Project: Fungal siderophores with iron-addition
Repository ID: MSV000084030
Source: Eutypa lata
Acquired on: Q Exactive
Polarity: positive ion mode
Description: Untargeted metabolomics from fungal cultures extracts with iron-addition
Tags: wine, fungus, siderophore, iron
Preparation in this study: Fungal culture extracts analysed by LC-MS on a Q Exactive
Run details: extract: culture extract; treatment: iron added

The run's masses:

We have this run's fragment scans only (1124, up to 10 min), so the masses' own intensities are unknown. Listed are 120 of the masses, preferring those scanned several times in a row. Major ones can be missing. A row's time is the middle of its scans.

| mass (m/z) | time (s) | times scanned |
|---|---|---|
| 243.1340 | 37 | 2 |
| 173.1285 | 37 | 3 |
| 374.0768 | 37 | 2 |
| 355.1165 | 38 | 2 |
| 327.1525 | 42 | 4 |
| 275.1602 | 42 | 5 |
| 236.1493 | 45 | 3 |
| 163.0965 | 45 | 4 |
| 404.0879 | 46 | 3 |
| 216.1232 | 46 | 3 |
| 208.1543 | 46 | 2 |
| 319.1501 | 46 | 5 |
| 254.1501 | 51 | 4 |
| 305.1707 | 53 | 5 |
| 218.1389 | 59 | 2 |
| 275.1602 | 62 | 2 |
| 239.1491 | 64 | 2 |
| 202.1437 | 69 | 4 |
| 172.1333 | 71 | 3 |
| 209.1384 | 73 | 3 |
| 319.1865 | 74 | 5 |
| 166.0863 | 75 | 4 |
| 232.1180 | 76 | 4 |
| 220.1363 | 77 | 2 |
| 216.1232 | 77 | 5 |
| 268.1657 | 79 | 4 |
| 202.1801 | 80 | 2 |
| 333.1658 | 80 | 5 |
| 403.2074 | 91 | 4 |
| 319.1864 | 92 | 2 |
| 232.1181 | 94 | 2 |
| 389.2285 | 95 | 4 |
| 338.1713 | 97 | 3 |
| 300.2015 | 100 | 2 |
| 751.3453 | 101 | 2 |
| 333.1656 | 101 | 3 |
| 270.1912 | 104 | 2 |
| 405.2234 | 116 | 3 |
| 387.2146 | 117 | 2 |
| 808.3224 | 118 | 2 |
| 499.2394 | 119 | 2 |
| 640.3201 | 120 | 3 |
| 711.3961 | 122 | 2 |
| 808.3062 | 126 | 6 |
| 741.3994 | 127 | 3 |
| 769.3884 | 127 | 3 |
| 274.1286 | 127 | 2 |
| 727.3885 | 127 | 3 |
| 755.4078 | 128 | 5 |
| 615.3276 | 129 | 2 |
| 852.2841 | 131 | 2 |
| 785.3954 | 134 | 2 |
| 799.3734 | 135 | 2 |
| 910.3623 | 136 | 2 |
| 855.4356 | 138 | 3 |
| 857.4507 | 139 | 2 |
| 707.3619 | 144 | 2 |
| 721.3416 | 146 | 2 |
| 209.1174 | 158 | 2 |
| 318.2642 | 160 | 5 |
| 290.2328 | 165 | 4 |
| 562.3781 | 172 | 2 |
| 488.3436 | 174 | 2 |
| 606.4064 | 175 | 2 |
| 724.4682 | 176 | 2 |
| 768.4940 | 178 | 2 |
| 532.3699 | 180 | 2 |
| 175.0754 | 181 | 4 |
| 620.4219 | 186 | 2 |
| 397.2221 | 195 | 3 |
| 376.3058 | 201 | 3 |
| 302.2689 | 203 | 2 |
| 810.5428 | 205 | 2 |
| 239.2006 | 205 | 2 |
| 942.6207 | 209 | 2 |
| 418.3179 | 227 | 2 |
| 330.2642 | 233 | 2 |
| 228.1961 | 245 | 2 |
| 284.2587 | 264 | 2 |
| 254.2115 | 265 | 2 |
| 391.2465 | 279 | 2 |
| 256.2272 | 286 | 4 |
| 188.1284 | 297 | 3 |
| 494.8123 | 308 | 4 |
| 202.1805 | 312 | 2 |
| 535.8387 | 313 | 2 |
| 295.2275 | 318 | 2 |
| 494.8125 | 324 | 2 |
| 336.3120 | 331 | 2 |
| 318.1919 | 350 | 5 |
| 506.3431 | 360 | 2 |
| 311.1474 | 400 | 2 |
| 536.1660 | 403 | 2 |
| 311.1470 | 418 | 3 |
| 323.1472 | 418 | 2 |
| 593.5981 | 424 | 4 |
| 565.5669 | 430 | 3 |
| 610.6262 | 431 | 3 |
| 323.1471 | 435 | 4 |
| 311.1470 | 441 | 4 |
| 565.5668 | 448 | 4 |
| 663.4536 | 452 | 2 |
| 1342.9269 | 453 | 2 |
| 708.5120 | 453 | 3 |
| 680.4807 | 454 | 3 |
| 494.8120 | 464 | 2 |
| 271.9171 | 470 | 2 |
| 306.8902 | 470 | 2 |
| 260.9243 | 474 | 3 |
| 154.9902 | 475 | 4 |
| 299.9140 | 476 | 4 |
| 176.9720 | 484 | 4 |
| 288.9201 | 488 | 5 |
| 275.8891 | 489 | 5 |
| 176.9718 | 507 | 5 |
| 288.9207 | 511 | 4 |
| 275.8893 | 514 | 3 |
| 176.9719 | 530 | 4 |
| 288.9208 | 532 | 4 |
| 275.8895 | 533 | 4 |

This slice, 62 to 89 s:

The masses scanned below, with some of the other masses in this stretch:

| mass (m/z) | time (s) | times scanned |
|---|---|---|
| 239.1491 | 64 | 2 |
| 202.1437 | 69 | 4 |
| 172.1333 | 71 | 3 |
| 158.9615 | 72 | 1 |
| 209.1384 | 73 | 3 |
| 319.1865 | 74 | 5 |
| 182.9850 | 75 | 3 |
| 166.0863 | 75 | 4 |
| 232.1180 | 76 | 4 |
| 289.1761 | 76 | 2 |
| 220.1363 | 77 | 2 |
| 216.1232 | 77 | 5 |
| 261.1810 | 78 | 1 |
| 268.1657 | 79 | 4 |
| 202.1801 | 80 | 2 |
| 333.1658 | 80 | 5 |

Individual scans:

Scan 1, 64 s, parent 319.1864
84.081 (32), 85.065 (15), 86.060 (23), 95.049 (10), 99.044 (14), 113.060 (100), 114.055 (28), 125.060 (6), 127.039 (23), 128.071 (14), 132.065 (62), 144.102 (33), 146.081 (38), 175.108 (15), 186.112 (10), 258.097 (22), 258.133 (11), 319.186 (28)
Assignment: Level 4: C14H26N2O6 | [M+H]+.
Peak assignments:
84.081: C5H10N+
85.065: C5H9O+
86.060: C4H8NO+
95.049: C6H7O+
99.044: C5H7O2+
113.060: C6H9O2+
114.055: C5H8NO2+
125.060: C7H9O2+
127.039: C6H7O3+
128.071: C6H10NO2+
132.065: C5H10NO3+
144.102: C7H14NO2+
146.081: C6H12NO3+
175.108: C7H15N2O3+
186.112: C9H16NO3+
258.133: C12H20NO5+
319.186: precursor

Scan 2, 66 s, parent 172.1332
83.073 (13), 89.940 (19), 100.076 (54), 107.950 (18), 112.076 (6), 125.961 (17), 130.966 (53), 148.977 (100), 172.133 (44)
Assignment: Ion formula probably C9H18NO2+. The call may need more than this one scan. Some main peaks are unassigned, so the spectrum may be mixed.

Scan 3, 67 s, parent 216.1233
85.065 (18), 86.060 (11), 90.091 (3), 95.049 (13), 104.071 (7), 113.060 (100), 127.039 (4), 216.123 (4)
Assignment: Composition C10H18NO4+; not identified further. Estimated probability 1.00. Class: Carboxylic acids and derivatives.
Peak assignments:
85.065: C5H9O+
86.060: C4H8NO+
95.049: C6H7O+
104.071: C4H10NO2+
113.060: C6H9O2+
127.039: C6H7O3+
216.123: precursor

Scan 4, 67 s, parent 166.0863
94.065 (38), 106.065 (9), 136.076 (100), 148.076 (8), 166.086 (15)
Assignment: Composition C9H12NO2+; not identified further. Estimated probability 1.00. Class: Benzene and substituted derivatives.
Peak assignments:
94.065: C6H8N+
106.065: C7H8N+
136.076: C8H10NO+
148.076: C9H10NO+
166.086: precursor

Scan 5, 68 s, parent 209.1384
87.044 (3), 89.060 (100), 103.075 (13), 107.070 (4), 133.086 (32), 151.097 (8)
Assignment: C9H21O5+; most likely C9H20O5 as [M+H]+. No structure assigned. Estimated probability 0.98. Class: Organooxygen compounds.
Peak assignments:
89.060: C4H9O2+
103.075: C5H11O2+
133.086: C6H13O3+
151.097: C6H15O4+
Candidates for C9H20O5 [M+H]+, with the chance of each:
2-[2-[2-(2-hydroxyethoxy)ethoxy]ethoxy]propan-1-ol, CC(CO)OCCOCCOCCO (in silico) (0.16)
COCCOCCOCCOCCO (0.06)
something else (0.78)

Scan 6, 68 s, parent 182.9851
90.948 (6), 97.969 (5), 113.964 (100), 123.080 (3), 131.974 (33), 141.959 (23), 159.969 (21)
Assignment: Likely inorganic or metal-containing ion. Estimated probability 0.80.

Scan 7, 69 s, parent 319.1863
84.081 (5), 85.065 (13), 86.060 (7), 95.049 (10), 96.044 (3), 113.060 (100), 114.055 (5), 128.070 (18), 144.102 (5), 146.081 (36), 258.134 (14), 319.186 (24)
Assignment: Ion formula probably C14H27N2O6+. Estimated probability 0.69.
Peak assignments:
84.081: C5H10N+
85.065: C5H9O+
86.060: C4H8NO+
95.049: C6H7O+
113.060: C6H9O2+
114.055: C5H8NO2+
128.070: C6H10NO2+
144.102: C7H14NO2+
146.081: C6H12NO3+
258.134: C12H20NO5+
319.186: precursor

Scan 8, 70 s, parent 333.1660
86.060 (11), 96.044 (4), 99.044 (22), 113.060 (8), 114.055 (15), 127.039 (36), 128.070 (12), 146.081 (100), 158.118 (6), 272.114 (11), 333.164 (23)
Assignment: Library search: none. No formula scored well. Low-mass fragments fit 158.118 C8H16NO2+, 146.081 C6H12NO3+, 128.070 C6H10NO2+, 127.039 C6H7O3+, 114.055 C5H8NO2+, 113.060 C6H9O2+, 99.044 C5H7O2+, 86.060 C4H8NO+.

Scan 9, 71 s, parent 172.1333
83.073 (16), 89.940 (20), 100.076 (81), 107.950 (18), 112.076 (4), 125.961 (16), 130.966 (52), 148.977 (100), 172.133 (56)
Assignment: Ion formula probably C9H18NO2+. The call may need more than this one scan. Some main peaks are unassigned, so the spectrum may be mixed.

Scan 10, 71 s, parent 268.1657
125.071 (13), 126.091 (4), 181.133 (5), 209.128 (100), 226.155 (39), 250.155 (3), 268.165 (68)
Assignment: C13H22N3O3+; most likely C13H21N3O3 as [M+H]+. No structure assigned. Estimated probability 0.95. Class: Carboxylic acids and derivatives.
Peak assignments:
125.071: C6H9N2O+
181.133: C10H17N2O+
209.128: C11H17N2O2+
226.155: C11H20N3O2+
268.165: precursor
Candidates for C13H21N3O3 [M+H]+, with the chance of each:
CC(=O)NCCCCC1NC(=O)C2CCCN2C1=O (in silico) (0.21)
something else (0.79)

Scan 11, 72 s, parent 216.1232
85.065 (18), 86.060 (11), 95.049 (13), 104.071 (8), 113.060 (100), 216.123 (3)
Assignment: Composition C10H18NO4+; not identified further. Estimated probability 1.00. Class: Carboxylic acids and derivatives.
Peak assignments:
85.065: C5H9O+
86.060: C4H8NO+
95.049: C6H7O+
104.071: C4H10NO2+
113.060: C6H9O2+
216.123: precursor

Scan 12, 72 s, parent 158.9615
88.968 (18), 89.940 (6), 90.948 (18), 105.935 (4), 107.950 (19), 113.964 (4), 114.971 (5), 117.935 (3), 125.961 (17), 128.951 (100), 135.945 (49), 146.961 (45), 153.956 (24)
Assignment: Likely salt cluster ion. Estimated probability 0.80.

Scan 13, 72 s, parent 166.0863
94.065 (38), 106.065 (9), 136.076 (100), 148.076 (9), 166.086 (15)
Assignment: Likely 4-Acetamidobenzyl alcohol, CC(=O)Nc1ccc(CO)cc1 (C9H11NO2, [M+H]+). Estimated probability 0.78. Class: Benzene and substituted derivatives.
Peak assignments:
94.065: C6H8N+
106.065: C7H8N+
136.076: C8H10NO+
148.076: C9H10NO+
166.086: precursor
Candidates for C9H11NO2 [M+H]+, with the chance of each:
4-Acetamidobenzyl alcohol, CC(=O)Nc1ccc(CO)cc1 (0.78)
something else (0.22)

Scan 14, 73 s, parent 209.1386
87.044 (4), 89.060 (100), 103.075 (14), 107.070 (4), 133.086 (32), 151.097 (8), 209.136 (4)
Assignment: C9H21O5+; most likely C9H20O5 as [M+H]+. No structure assigned. Estimated probability 0.98. Class: Organooxygen compounds.
Peak assignments:
89.060: C4H9O2+
103.075: C5H11O2+
107.070: C4H11O3+
133.086: C6H13O3+
151.097: C6H15O4+
Candidates for C9H20O5 [M+H]+, with the chance of each:
2-[2-[2-(2-hydroxyethoxy)ethoxy]ethoxy]propan-1-ol, CC(CO)OCCOCCOCCO (in silico) (0.16)
COCCOCCOCCOCCO (0.06)
something else (0.78)

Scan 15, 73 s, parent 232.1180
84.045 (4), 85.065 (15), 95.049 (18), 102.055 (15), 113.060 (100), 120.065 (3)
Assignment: C10H18NO5+; most likely C10H17NO5 as [M+H]+. No structure assigned. Estimated probability 0.92.
Peak assignments:
84.045: C4H6NO+
85.065: C5H9O+
95.049: C6H7O+
102.055: C4H8NO2+
113.060: C6H9O2+

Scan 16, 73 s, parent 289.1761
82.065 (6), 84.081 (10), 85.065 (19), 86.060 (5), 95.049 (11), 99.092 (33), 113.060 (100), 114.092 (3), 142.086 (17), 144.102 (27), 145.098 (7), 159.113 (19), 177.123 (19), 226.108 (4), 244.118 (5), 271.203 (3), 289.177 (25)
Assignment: C13H25N2O5+; most likely C13H24N2O5 as [M+H]+. No structure assigned. Estimated probability 0.88.
Peak assignments:
82.065: C5H8N+
84.081: C5H10N+
85.065: C5H9O+
86.060: C4H8NO+
95.049: C6H7O+
99.092: C5H11N2+
113.060: C6H9O2+
142.086: C7H12NO2+
144.102: C7H14NO2+
145.098: C6H13N2O2+
159.113: C7H15N2O2+
177.123: C7H17N2O3+
226.108: C11H16NO4+
244.118: C11H18NO5+
289.177: precursor
Candidates for C13H24N2O5 [M+H]+, with the chance of each:
CNC(CCCN(O)C(=O)C=C(C)CCO)C(=O)OC (in silico) (0.22)
something else (0.78)

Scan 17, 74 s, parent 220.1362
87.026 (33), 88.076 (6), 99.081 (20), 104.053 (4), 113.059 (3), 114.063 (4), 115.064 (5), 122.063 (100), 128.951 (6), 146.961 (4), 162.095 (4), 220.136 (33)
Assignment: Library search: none. Formula candidates: C10H22NO2S+ 0.36. Low-mass fragments fit 99.081 C6H11O+, 88.076 C4H10NO+.

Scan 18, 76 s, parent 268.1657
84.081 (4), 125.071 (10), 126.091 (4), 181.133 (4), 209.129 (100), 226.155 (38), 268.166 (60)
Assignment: C13H22N3O3+; most likely C13H21N3O3 as [M+H]+. No structure assigned. Estimated probability 0.95. Class: Carboxylic acids and derivatives.
Peak assignments:
84.081: C5H10N+
125.071: C6H9N2O+
181.133: C10H17N2O+
209.129: C11H17N2O2+
226.155: C11H20N3O2+
268.166: precursor
Candidates for C13H21N3O3 [M+H]+, with the chance of each:
CC(=O)NCCCCC1NC(=O)C2CCCN2C1=O (in silico) (0.21)
something else (0.79)

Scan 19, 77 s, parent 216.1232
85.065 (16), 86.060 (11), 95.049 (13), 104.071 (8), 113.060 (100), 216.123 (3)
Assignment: Composition C10H18NO4+; not identified further. Estimated probability 1.00. Class: Carboxylic acids and derivatives.
Peak assignments:
85.065: C5H9O+
86.060: C4H8NO+
95.049: C6H7O+
104.071: C4H10NO2+
113.060: C6H9O2+
216.123: precursor

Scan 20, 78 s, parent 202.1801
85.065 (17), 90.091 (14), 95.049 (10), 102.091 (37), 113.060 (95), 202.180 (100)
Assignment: Composition C11H24NO2+; not identified further.

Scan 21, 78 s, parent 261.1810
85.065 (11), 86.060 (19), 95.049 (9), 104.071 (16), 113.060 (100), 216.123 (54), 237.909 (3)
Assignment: C12H25N2O4+; most likely C12H21NO4 as [M+NH4]+. No structure assigned. Estimated probability 0.71. Class: Carboxylic acids and derivatives.
Peak assignments:
85.065: C5H9O+
86.060: C4H8NO+
95.049: C6H7O+
104.071: C4H10NO2+
113.060: C6H9O2+
216.123: C10H18NO4+
Candidates for C12H21NO4 [M+NH4]+, with the chance of each:
4-methyl-2-(5-oxohexanoylamino)pentanoic acid, CC(=O)CCCC(=O)NC(CC(C)C)C(=O)O (0.07)
CCC(C)C(NC(=O)CCCC(C)=O)C(=O)O (in silico) (0.03)
something else (0.90)

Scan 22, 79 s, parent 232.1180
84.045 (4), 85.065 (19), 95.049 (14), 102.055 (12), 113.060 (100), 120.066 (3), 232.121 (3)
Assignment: C10H18NO5+; most likely C10H17NO5 as [M+H]+. No structure assigned. Estimated probability 0.92.
Peak assignments:
85.065: C5H9O+
95.049: C6H7O+
102.055: C4H8NO2+
113.060: C6H9O2+

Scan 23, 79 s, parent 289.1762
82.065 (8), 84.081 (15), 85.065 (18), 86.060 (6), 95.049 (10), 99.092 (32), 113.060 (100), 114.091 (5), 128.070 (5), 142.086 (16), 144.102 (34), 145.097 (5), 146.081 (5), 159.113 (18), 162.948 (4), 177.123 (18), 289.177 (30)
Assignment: C13H25N2O5+; most likely C13H24N2O5 as [M+H]+. No structure assigned. Estimated probability 0.89.
Peak assignments:
82.065: C5H8N+
84.081: C5H10N+
85.065: C5H9O+
86.060: C4H8NO+
95.049: C6H7O+
99.092: C5H11N2+
113.060: C6H9O2+
114.091: C6H12NO+
142.086: C7H12NO2+
144.102: C7H14NO2+
145.097: C6H13N2O2+
146.081: C6H12NO3+
159.113: C7H15N2O2+
177.123: C7H17N2O3+
289.177: precursor
Candidates for C13H24N2O5 [M+H]+, with the chance of each:
CNC(CCCN(O)C(=O)C=C(C)CCO)C(=O)OC (in silico) (0.22)
something else (0.78)

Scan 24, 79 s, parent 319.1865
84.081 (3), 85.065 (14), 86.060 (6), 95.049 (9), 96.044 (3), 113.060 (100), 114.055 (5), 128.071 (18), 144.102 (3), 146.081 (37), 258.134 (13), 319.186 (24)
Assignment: Ion formula probably C14H27N2O6+. Estimated probability 0.69.
Peak assignments:
85.065: C5H9O+
86.060: C4H8NO+
95.049: C6H7O+
113.060: C6H9O2+
114.055: C5H8NO2+
128.071: C6H10NO2+
146.081: C6H12NO3+
258.134: C12H20NO5+
319.186: precursor

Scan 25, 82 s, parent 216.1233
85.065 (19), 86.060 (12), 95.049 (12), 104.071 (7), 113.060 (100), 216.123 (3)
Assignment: Composition C10H18NO4+; not identified further. Estimated probability 1.00. Class: Carboxylic acids and derivatives.
Peak assignments:
85.065: C5H9O+
86.060: C4H8NO+
95.049: C6H7O+
104.071: C4H10NO2+
113.060: C6H9O2+
216.123: precursor

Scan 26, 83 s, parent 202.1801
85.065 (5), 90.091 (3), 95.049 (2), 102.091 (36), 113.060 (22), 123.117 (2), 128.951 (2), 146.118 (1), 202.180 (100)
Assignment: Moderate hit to 4-Hydroxy-1-(2-hydroxyethyl)-2,2,6,6-tetramethylpiperidine, CC1(C)CC(O)CC(C)(C)N1CCO; C11H23NO2 as [M+H]+. The formula is firmer than the structure.
Peak assignments:
85.065: C5H9O+
102.091: C5H12NO+
123.117: C9H15+
146.118: C7H16NO2+
202.180: precursor

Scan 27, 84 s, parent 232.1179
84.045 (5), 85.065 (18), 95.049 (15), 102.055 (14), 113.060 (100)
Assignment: C10H18NO5+; most likely C10H17NO5 as [M+H]+. No structure assigned. Estimated probability 0.92.
Peak assignments:
84.045: C4H6NO+
85.065: C5H9O+
95.049: C6H7O+
102.055: C4H8NO2+
113.060: C6H9O2+

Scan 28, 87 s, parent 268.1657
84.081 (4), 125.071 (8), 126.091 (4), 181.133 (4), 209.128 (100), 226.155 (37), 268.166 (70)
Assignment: C13H22N3O3+; most likely C13H21N3O3 as [M+H]+. No structure assigned. Estimated probability 0.95. Class: Carboxylic acids and derivatives.
Peak assignments:
84.081: C5H10N+
125.071: C6H9N2O+
209.128: C11H17N2O2+
226.155: C11H20N3O2+
268.166: precursor
Candidates for C13H21N3O3 [M+H]+, with the chance of each:
CC(=O)NCCCCC1NC(=O)C2CCCN2C1=O (in silico) (0.21)
something else (0.79)

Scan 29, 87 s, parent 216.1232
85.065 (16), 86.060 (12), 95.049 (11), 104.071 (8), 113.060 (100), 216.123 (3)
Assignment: Composition C10H18NO4+; not identified further. Estimated probability 1.00. Class: Carboxylic acids and derivatives.
Peak assignments:
85.065: C5H9O+
86.060: C4H8NO+
95.049: C6H7O+
104.071: C4H10NO2+
113.060: C6H9O2+
216.123: precursor

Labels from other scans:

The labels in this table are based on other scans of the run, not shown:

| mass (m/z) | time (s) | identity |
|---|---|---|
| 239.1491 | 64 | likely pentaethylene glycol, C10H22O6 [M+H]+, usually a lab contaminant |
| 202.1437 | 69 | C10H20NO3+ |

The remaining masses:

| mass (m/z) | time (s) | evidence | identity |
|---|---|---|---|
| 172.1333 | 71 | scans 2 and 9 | tentatively C9H18NO2+ (the spectrum may be mixed) |
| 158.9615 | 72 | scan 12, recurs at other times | probably a salt cluster ion (perhaps background, or a peak's tail) |
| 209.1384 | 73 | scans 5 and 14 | probably C9H20O5 [M+H]+ |
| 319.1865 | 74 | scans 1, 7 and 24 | probably C14H26N2O6 [M+H]+ |
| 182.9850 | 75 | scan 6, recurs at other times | probably an inorganic or metal-containing ion (perhaps background, or a peak's tail) |
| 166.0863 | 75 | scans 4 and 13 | likely 4-Acetamidobenzyl alcohol, C9H11NO2 [M+H]+ |
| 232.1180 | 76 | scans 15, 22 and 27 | probably C10H17NO5 [M+H]+ |
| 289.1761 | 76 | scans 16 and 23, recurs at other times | probably C13H24N2O5 [M+H]+ (perhaps background, or a peak's tail) |
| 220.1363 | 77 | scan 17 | no label |
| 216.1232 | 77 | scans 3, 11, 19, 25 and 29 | C10H18NO4+ |
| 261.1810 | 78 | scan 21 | probably C12H21NO4 [M+NH4]+ |
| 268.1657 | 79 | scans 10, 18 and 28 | probably C13H21N3O3 [M+H]+ |
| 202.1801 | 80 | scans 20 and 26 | tentatively 4-Hydroxy-1-(2-hydroxyethyl)-2,2,6,6-tetramethylpiperidine or an isomer, C11H23NO2 [M+H]+, usually a lab contaminant |
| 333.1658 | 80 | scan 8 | no label |